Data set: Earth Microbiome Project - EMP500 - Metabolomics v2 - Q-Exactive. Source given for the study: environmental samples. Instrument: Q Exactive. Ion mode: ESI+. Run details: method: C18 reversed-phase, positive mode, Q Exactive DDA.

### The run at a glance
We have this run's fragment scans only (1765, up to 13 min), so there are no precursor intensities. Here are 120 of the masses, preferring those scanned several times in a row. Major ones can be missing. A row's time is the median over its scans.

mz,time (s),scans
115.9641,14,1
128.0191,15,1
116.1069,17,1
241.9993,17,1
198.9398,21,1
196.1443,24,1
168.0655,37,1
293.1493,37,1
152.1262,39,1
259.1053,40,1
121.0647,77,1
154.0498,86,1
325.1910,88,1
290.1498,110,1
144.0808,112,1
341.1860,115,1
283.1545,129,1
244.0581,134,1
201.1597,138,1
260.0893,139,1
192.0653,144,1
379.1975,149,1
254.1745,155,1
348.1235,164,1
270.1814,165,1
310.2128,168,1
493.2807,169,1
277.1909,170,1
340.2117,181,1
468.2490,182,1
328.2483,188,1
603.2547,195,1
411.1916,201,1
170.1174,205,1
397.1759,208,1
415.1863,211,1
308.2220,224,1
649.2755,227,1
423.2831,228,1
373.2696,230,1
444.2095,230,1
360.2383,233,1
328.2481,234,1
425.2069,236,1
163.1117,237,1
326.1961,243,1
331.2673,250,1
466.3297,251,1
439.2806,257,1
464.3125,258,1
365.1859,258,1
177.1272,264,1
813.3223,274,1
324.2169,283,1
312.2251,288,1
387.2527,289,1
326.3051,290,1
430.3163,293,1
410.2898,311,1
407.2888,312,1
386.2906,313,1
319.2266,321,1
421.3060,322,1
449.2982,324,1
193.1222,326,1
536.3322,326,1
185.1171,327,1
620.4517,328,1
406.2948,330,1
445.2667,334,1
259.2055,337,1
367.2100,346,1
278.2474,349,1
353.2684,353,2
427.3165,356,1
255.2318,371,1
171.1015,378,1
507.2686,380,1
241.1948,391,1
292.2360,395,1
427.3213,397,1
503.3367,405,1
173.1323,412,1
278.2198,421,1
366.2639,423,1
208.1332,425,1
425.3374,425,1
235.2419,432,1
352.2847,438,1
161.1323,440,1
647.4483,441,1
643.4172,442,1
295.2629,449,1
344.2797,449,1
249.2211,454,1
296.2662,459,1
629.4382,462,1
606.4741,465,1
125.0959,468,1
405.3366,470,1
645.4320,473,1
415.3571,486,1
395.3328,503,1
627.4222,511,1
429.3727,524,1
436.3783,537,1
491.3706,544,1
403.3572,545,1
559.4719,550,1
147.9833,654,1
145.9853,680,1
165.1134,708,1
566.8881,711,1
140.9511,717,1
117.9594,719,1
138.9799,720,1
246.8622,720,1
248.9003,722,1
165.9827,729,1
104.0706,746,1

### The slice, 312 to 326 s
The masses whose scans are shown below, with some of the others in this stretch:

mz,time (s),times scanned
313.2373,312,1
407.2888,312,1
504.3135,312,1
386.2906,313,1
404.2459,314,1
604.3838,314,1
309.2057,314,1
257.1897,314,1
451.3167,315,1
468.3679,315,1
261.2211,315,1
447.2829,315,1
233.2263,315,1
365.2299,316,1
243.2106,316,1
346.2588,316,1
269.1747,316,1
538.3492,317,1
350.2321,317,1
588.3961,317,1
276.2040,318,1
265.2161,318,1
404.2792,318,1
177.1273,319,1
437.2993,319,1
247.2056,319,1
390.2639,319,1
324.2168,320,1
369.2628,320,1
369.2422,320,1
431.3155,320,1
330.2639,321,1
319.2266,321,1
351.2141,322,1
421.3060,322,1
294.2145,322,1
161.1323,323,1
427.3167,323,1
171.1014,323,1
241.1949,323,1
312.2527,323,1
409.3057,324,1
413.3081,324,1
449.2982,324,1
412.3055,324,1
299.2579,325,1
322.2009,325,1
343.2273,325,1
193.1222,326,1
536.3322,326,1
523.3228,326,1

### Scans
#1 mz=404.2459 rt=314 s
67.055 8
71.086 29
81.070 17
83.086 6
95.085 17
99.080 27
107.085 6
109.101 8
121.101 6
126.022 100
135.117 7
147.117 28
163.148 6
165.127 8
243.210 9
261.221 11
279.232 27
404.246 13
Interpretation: C20H38NO5S+; most likely C20H37NO5S as [M+H]+. No structure assigned. Likely class: Fatty Acyls.
Annotated peaks:
67.055 C5H7+
71.086 C5H11+
81.070 C6H9+
83.086 C6H11+
95.085 C7H11+
99.080 C6H11O+
107.085 C8H11+
109.101 C8H13+
126.022 C2H8NO3S+
147.117 C11H15+
163.148 C12H19+
165.127 C11H17O+
243.210 C18H27+
261.221 C18H29O+
279.232 C18H31O2+
404.246 precursor

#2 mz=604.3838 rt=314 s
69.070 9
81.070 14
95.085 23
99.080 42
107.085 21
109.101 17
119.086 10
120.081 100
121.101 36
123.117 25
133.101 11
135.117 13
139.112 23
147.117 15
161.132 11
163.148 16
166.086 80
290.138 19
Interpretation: Best ion formula, uncertain: C34H54NO8+.
Annotated peaks:
69.070 C5H9+
81.070 C6H9+
95.085 C7H11+
99.080 C6H11O+
107.085 C8H11+
109.101 C8H13+
119.086 C9H11+
120.081 C8H10N+
123.117 C9H15+
139.112 C9H15O+
147.117 C11H15+
161.132 C12H17+
163.148 C12H19+
166.086 C9H12NO2+
290.138 C16H20NO4+

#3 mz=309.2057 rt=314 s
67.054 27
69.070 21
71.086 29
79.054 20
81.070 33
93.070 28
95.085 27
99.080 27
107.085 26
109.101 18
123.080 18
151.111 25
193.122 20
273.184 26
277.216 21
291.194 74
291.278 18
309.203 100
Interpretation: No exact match. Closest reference: FA 18:3;O2 ([M+H-H2O]+ 293.2111), shifted by +15.9949 (+O). That gives C18H29O4+. Likely change: an extra oxygen (hydroxylated or oxidized form). The link is tentative.
Annotated peaks:
67.054 C5H7+
69.070 C5H9+
79.054 C6H7+
81.070 C6H9+
93.070 C7H9+
95.085 C7H11+
99.080 C6H11O+
107.085 C8H11+
109.101 C8H13+
123.080 C8H11O+
151.111 C10H15O+
193.122 C12H17O2+
291.194 C18H27O3+ (loss of H2O)
309.203 precursor

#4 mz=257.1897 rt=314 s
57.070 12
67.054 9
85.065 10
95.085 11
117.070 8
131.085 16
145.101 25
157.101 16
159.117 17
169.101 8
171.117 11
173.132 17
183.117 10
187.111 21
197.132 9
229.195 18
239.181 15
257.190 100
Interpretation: Ion formula C18H25O+; adduct and structure open.
Annotated peaks:
57.070 C4H9+
67.054 C5H7+
85.065 C5H9O+
95.085 C7H11+
117.070 C9H9+
131.085 C10H11+
145.101 C11H13+
157.101 C12H13+
159.117 C12H15+ (loss of C6H10O)
169.101 C13H13+ (loss of C5H12O)
171.117 C13H15+ (loss of C5H10O)
173.132 C13H17+ (loss of C5H8O)
183.117 C14H15+ (loss of C4H10O)
187.111 C13H15O+ (loss of C5H10)
197.132 C15H17+ (loss of C3H8O)
229.195 C17H25+ (loss of CO)
257.190 precursor

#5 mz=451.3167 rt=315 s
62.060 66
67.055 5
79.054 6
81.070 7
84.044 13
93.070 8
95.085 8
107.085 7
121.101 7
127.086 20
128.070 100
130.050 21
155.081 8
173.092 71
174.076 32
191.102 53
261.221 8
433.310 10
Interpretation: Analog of FA 18:3 amide of lysine; mass difference +43.9898, +CO2. Ion C25H43N2O5+, neutral C25H42N2O5. The link is tentative.
Annotated peaks:
67.055 C5H7+
79.054 C6H7+
81.070 C6H9+
93.070 C7H9+
95.085 C7H11+
107.085 C8H11+
128.070 C6H10NO2+
155.081 C7H11N2O2+
173.092 C7H13N2O3+
174.076 C7H12NO4+
191.102 C7H15N2O4+

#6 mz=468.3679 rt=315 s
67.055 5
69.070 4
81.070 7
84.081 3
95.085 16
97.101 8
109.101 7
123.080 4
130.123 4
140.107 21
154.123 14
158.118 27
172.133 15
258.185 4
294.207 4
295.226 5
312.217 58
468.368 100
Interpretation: Best ion formula, uncertain: C27H50NO5+. A better scan would help confirm this.
Annotated peaks:
67.055 C5H7+
69.070 C5H9+
81.070 C6H9+
95.085 C7H11+
97.101 C7H13+
109.101 C8H13+
123.080 C8H11O+
154.123 C9H16NO+
158.118 C8H16NO2+
172.133 C9H18NO2+
295.226 C18H31O3+
312.217 C17H30NO4+
468.368 precursor

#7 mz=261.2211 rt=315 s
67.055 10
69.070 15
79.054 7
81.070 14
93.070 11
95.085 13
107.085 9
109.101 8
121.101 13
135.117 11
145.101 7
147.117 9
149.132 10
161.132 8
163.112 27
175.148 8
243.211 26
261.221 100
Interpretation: Ion formula C18H29O+; adduct and structure open.
Annotated peaks:
67.055 C5H7+
69.070 C5H9+
79.054 C6H7+
81.070 C6H9+
93.070 C7H9+
95.085 C7H11+
107.085 C8H11+
109.101 C8H13+
145.101 C11H13+
147.117 C11H15+
149.132 C11H17+
161.132 C12H17+
163.112 C11H15O+ (loss of C7H14)
175.148 C13H19+ (loss of C5H10O)
243.211 C18H27+ (loss of H2O)
261.221 precursor

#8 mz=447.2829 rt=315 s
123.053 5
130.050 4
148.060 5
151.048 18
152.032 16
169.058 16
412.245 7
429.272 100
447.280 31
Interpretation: C23H40N2NaO5+; most likely C23H40N2O5 as [M+Na]+. No structure assigned. Likely class: Carboxylic acids and derivatives.
Annotated peaks:
123.053 C4H8N2NaO+
130.050 C5H8NO3+
148.060 C5H10NO4+
151.048 C5H8N2NaO2+
152.032 C5H7NNaO3+
169.058 C5H10N2NaO3+
429.272 C23H38N2NaO4+ (loss of H2O)
447.280 precursor

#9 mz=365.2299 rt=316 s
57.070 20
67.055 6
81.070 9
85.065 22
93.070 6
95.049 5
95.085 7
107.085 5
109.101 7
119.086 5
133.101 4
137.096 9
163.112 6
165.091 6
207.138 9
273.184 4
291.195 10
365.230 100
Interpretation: Best ion formula, uncertain: C19H34NaO5+. This ion alone may not settle the call.
Annotated peaks:
57.070 C4H9+
67.055 C5H7+
81.070 C6H9+
85.065 C5H9O+
93.070 C7H9+
95.049 C6H7O+
95.085 C7H11+
107.085 C8H11+
109.101 C8H13+
119.086 C9H11+
137.096 C9H13O+
163.112 C11H15O+
165.091 C10H13O2+
207.138 C13H19O2+
273.184 C18H25O2+
291.195 C18H27O3+
365.230 precursor

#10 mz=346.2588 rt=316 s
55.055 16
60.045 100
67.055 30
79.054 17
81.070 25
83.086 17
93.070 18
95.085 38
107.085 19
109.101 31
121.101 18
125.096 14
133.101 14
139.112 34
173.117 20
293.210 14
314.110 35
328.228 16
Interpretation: Best ion formula, uncertain: C18H36NO5+.
Annotated peaks:
55.055 C4H7+
60.045 C2H6NO+
67.055 C5H7+
79.054 C6H7+
81.070 C6H9+
83.086 C6H11+
93.070 C7H9+
95.085 C7H11+
107.085 C8H11+
109.101 C8H13+
125.096 C8H13O+
139.112 C9H15O+
173.117 C9H17O3+
293.210 C18H29O3+ (loss of 2 H2O + NH3)

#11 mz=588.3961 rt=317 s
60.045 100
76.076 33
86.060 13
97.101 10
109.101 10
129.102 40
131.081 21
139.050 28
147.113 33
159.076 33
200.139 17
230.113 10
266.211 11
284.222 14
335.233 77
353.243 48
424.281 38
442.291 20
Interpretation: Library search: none. Ranked ion formulas (unconfirmed): C28H54N5O8+ 0.83. Top candidate: [M+H]+ of C28H53N5O8. Assuming C28H54N5O8+: assigned ions: 442.291 C22H40N3O6+, 424.281 C22H38N3O5+, 353.243 C19H33N2O4+, 335.233 C19H31N2O3+, 284.222 C16H30NO3+, 266.211 C16H28NO2+, 230.113 C9H16N3O4+, 200.139 C9H18N3O2+, 159.076 C6H11N2O3+, 147.113 C6H15N2O2+, 139.050 C6H7N2O2+, 131.081 C5H11N2O2+, 129.102 C6H13N2O+, 109.101 C8H13+, 97.101 C7H13+, 86.060 C4H8NO+, 76.076 C3H10NO+, 60.045 C2H6NO+.

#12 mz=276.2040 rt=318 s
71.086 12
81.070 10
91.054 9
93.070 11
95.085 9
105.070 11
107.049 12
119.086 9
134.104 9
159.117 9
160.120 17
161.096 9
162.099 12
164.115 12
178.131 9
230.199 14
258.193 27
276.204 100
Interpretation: Ion formula C18H27O2+; adduct and structure open. What was isolated is the M+1 isotope of that ion.

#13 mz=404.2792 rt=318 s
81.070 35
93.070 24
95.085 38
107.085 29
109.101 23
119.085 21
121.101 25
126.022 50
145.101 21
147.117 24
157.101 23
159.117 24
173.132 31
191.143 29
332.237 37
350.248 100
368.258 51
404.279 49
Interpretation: C24H38NO4+; most likely C24H37NO4 as [M+H]+. No structure assigned.
Annotated peaks:
81.070 C6H9+
93.070 C7H9+
95.085 C7H11+
107.085 C8H11+
109.101 C8H13+
119.085 C9H11+
145.101 C11H13+
147.117 C11H15+
157.101 C12H13+
159.117 C12H15+
173.132 C13H17+
191.143 C13H19O+
332.237 C24H30N+
350.248 C24H32NO+ (loss of 3 H2O)
368.258 C24H34NO2+ (loss of 2 H2O)
404.279 precursor

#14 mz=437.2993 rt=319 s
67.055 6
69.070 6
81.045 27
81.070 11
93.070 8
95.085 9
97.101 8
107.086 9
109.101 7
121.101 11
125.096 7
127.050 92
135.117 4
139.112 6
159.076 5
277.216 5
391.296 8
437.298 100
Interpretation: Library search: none. No formula scored well. Small ions: 159.076 C6H11N2O3+, 139.112 C9H15O+, 127.050 C5H7N2O2+, 125.096 C8H13O+, 109.101 C8H13+, 107.086 C8H11+, 97.101 C7H13+, 95.085 C7H11+, 93.070 C7H9+, 81.070 C6H9+, 81.045 C4H5N2+, 69.070 C5H9+, 67.055 C5H7+.

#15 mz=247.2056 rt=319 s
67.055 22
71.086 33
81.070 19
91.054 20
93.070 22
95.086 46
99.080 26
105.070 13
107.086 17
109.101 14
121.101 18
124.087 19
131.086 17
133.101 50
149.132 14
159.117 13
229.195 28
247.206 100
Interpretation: Ion formula C17H27O+; adduct and structure open.
Annotated peaks:
67.055 C5H7+
71.086 C5H11+
81.070 C6H9+
91.054 C7H7+
93.070 C7H9+
95.086 C7H11+
99.080 C6H11O+
105.070 C8H9+
107.086 C8H11+
109.101 C8H13+
131.086 C10H11+
149.132 C11H17+ (loss of C6H10O)
159.117 C12H15+ (loss of C5H12O)
229.195 C17H25+ (loss of H2O)
247.206 precursor

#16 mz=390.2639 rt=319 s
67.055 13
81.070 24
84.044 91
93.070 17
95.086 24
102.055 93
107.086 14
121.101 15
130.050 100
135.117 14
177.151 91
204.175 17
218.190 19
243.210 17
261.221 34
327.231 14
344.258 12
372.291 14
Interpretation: Ion formula C23H36NO4+; adduct and structure open. Likely class: Carboxylic acids and derivatives.
Annotated peaks:
67.055 C5H7+
81.070 C6H9+
84.044 C4H6NO+
93.070 C7H9+
95.086 C7H11+
102.055 C4H8NO2+
107.086 C8H11+
130.050 C5H8NO3+
177.151 C12H19N+•
204.175 C14H22N+
218.190 C15H24N+
243.210 C18H27+
261.221 C18H29O+
327.231 C22H31O2+ (loss of CH5NO2)
344.258 C22H34NO2+ (loss of CH2O2)

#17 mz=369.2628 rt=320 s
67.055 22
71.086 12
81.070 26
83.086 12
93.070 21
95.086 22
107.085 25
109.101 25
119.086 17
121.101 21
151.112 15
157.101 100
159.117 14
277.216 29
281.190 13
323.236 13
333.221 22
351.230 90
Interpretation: Best ion formula, uncertain: C21H37O5+.
Annotated peaks:
67.055 C5H7+
71.086 C5H11+
81.070 C6H9+
83.086 C6H11+
93.070 C7H9+
95.086 C7H11+
107.085 C8H11+
109.101 C8H13+
119.086 C9H11+
151.112 C10H15O+
157.101 C12H13+
159.117 C12H15+
277.216 C18H29O2+ (loss of C3H8O3)
281.190 C20H25O+

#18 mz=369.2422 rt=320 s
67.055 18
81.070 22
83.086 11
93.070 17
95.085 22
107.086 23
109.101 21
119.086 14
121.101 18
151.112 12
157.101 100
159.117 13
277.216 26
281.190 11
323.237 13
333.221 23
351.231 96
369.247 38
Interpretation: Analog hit: FA 18:2;O3 | [M+H-2H2O]+ | delta +76.0313 | +C6H4. Ion formula C24H33O3+. The formula is firmer than the structure.
Annotated peaks:
67.055 C5H7+
81.070 C6H9+
83.086 C6H11+
93.070 C7H9+
95.085 C7H11+
107.086 C8H11+
109.101 C8H13+
119.086 C9H11+
151.112 C10H15O+
157.101 C12H13+
159.117 C12H15+
323.237 C23H31O+ (loss of CH2O2)
333.221 C24H29O+ (loss of 2 H2O)
351.231 C24H31O2+ (loss of H2O)

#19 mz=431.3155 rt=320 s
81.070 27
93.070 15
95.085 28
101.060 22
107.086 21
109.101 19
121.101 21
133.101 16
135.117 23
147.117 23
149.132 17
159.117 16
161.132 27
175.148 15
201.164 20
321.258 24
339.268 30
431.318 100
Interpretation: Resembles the [M+H-H2O]+ spectrum of a known compound (CCOC(=O)CCC(C)C1CCC2C3CCC4CC(O)CCC4(C)C3CC(O)C12C, m/z 403.3207); the precursor differs by +CO. Ion formula C27H43O4+. The formula is firmer than the structure.
Annotated peaks:
81.070 C6H9+
93.070 C7H9+
95.085 C7H11+
101.060 C5H9O2+
107.086 C8H11+
109.101 C8H13+
147.117 C11H15+
149.132 C11H17+
159.117 C12H15+
161.132 C12H17+
175.148 C13H19+
201.164 C15H21+
321.258 C24H33+
339.268 C24H35O+ (loss of C3H8O3)
431.318 precursor

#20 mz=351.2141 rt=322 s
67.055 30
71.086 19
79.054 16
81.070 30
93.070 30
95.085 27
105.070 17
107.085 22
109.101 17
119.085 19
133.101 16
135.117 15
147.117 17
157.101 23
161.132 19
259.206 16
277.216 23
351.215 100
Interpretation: Best ion formula, uncertain: C18H32NaO5+.
Annotated peaks:
67.055 C5H7+
71.086 C5H11+
79.054 C6H7+
81.070 C6H9+
93.070 C7H9+
95.085 C7H11+
105.070 C8H9+
107.085 C8H11+
109.101 C8H13+
119.085 C9H11+
147.117 C11H15+
157.101 C12H13+
161.132 C12H17+
259.206 C18H27O+
277.216 C18H29O2+
351.215 precursor

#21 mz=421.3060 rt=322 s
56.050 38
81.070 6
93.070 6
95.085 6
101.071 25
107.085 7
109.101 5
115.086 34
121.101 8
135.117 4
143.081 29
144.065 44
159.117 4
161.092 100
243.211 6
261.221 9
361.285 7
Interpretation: Comes out with scan 13, and the two masses fit one molecule, C24H37NO4, as [M+H]+ there and [M+NH4]+ here. The ion is then C24H41N2O4+.
Annotated peaks:
56.050 C3H6N+
81.070 C6H9+
93.070 C7H9+
95.085 C7H11+
101.071 C4H9N2O+
107.085 C8H11+
109.101 C8H13+
115.086 C5H11N2O+
143.081 C6H11N2O2+
144.065 C6H10NO3+
159.117 C12H15+
161.092 C6H13N2O3+
243.211 C18H27+
261.221 C18H29O+
361.285 C22H37N2O2+ (loss of C2H4O2)

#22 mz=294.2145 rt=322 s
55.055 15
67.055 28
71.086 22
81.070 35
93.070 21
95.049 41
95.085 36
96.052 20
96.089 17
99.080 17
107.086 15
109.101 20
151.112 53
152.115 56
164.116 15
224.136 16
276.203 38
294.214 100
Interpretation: Ion formula C18H29O3+; adduct and structure open. Likely class: Fatty Acyls. What was isolated is the M+1 isotope of that ion.

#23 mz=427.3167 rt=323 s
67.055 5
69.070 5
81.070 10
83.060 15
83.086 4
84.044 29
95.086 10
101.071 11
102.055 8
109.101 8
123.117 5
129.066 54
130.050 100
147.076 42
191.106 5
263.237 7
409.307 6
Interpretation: C23H43N2O5+; most likely C23H42N2O5 as [M+H]+. No structure assigned.
Annotated peaks:
67.055 C5H7+
69.070 C5H9+
81.070 C6H9+
83.060 C4H7N2+
83.086 C6H11+
84.044 C4H6NO+
95.086 C7H11+
101.071 C4H9N2O+
102.055 C4H8NO2+
109.101 C8H13+
123.117 C9H15+
129.066 C5H9N2O2+
130.050 C5H8NO3+
147.076 C5H11N2O3+
191.106 C12H15O2+
263.237 C18H31O+
409.307 C23H41N2O4+ (loss of H2O)

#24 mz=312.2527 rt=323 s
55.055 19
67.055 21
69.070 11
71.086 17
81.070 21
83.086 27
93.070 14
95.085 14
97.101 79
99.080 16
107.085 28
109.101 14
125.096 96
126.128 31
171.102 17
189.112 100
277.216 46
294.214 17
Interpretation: Best ion formula, uncertain: C18H34NO3+. This ion alone may not settle the call.
Annotated peaks:
55.055 C4H7+
67.055 C5H7+
69.070 C5H9+
71.086 C5H11+
81.070 C6H9+
83.086 C6H11+
93.070 C7H9+
95.085 C7H11+
97.101 C7H13+
99.080 C6H11O+
107.085 C8H11+
109.101 C8H13+
125.096 C8H13O+
171.102 C9H15O3+
277.216 C18H29O2+ (loss of H2O + NH3)

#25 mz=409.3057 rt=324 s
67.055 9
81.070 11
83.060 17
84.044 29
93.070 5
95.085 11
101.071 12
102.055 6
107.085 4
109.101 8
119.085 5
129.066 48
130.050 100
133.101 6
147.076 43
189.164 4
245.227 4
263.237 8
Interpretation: Comes out with scan 23, and together they fit one molecule, C23H42N2O5, as [M+H]+ there and [M+H-H2O]+ here. So this ion is probably C23H41N2O4+.
Annotated peaks:
67.055 C5H7+
81.070 C6H9+
83.060 C4H7N2+
84.044 C4H6NO+
93.070 C7H9+
95.085 C7H11+
101.071 C4H9N2O+
102.055 C4H8NO2+
107.085 C8H11+
109.101 C8H13+
119.085 C9H11+
129.066 C5H9N2O2+
130.050 C5H8NO3+
147.076 C5H11N2O3+
189.164 C14H21+
245.227 C18H29+
263.237 C18H31O+

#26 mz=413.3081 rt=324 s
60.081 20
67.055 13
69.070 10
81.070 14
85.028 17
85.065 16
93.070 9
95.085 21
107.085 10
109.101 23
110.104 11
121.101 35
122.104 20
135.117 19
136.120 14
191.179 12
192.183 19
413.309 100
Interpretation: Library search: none. No formula scored well. Small ions: 109.101 C8H13+, 107.085 C8H11+, 95.085 C7H11+, 93.070 C7H9+, 85.065 C5H9O+, 85.028 C4H5O2+, 81.070 C6H9+, 69.070 C5H9+, 67.055 C5H7+, 60.081 C3H10N+. Often a marker: 85.028 (the acylcarnitine marker); isomers are possible.

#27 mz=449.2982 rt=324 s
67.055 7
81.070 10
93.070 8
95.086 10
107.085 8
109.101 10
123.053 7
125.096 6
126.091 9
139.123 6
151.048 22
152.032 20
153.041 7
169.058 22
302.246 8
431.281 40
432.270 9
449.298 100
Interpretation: Comes out with scan 23, and together they fit one molecule, C23H42N2O5, as [M+H]+ there and [M+Na]+ here. So this ion is probably C23H42N2NaO5+.
Annotated peaks:
67.055 C5H7+
81.070 C6H9+
93.070 C7H9+
95.086 C7H11+
107.085 C8H11+
109.101 C8H13+
123.053 C4H8N2NaO+
125.096 C8H13O+
126.091 C7H12NO+
139.123 C8H15N2+
151.048 C5H8N2NaO2+
152.032 C5H7NNaO3+
169.058 C5H10N2NaO3+
302.246 C18H33NNaO+
449.298 precursor

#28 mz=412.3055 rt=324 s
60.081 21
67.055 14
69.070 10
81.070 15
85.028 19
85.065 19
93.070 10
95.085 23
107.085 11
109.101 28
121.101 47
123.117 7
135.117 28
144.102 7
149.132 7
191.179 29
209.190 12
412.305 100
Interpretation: Ion formula C23H42NO5+; adduct and structure open.
Annotated peaks:
60.081 C3H10N+
67.055 C5H7+
69.070 C5H9+
81.070 C6H9+
85.028 C4H5O2+
85.065 C5H9O+
93.070 C7H9+
95.085 C7H11+
107.085 C8H11+
109.101 C8H13+
123.117 C9H15+
144.102 C7H14NO2+
149.132 C11H17+
191.179 C14H23+
209.190 C14H25O+
412.305 precursor

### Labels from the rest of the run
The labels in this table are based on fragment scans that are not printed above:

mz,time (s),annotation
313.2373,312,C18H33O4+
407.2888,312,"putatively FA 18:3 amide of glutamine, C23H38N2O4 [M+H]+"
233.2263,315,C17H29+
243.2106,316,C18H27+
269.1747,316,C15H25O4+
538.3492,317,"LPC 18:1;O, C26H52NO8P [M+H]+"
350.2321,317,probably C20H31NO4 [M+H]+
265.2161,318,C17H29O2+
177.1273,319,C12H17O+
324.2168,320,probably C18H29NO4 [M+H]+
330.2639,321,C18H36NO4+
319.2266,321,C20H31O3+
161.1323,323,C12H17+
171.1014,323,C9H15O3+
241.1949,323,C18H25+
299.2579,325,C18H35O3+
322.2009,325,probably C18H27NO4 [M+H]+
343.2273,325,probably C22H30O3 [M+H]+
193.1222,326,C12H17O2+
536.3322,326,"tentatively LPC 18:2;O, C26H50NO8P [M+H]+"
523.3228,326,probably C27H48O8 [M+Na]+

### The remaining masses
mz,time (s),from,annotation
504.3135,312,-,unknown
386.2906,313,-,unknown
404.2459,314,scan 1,probably C20H37NO5S [M+H]+
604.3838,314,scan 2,tentatively C34H54NO8+
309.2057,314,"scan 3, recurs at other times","C18H29O4+ (perhaps background, or a peak's tail)"
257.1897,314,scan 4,C18H25O+
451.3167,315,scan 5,C25H43N2O5+
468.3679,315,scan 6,tentatively C27H50NO5+
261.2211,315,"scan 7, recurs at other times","C18H29O+ (perhaps background, or a peak's tail)"
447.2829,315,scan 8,probably C23H40N2O5 [M+Na]+
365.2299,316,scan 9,tentatively C19H34NaO5+
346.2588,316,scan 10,tentatively C18H36NO5+
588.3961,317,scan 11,unknown
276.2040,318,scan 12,perhaps an isotope peak of C18H27O2+
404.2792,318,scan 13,probably C24H37NO4 [M+H]+
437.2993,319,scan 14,unknown
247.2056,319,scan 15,C17H27O+
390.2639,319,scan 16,C23H36NO4+
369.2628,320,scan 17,tentatively C21H37O5+
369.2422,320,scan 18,C24H33O3+
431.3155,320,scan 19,C27H43O4+
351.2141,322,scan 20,tentatively C18H32NaO5+
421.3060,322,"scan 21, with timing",probably [M+NH4]+ of the molecule that gives 404.2792 (C24H37NO4)
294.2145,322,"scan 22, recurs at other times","perhaps an isotope peak of C18H29O3+ (perhaps background, or a peak's tail)"
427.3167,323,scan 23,probably C23H42N2O5 [M+H]+
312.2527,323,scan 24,tentatively C18H34NO3+
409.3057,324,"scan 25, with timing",probably [M+H-H2O]+ of the molecule that gives 427.3167 (C23H42N2O5)
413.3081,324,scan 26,unknown
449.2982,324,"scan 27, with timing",probably [M+Na]+ of the molecule that gives 427.3167 (C23H42N2O5)
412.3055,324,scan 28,C23H42NO5+

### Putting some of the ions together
- At 318 s, 2 masses probably come from one molecule, C24H37NO4: 404.2792 [M+H]+ and 421.3060 [M+NH4]+.
- At 323 s, 3 masses probably come from one molecule, C23H42N2O5: 427.3167 [M+H]+, 449.2982 [M+Na]+ and 409.3057 [M+H-H2O]+.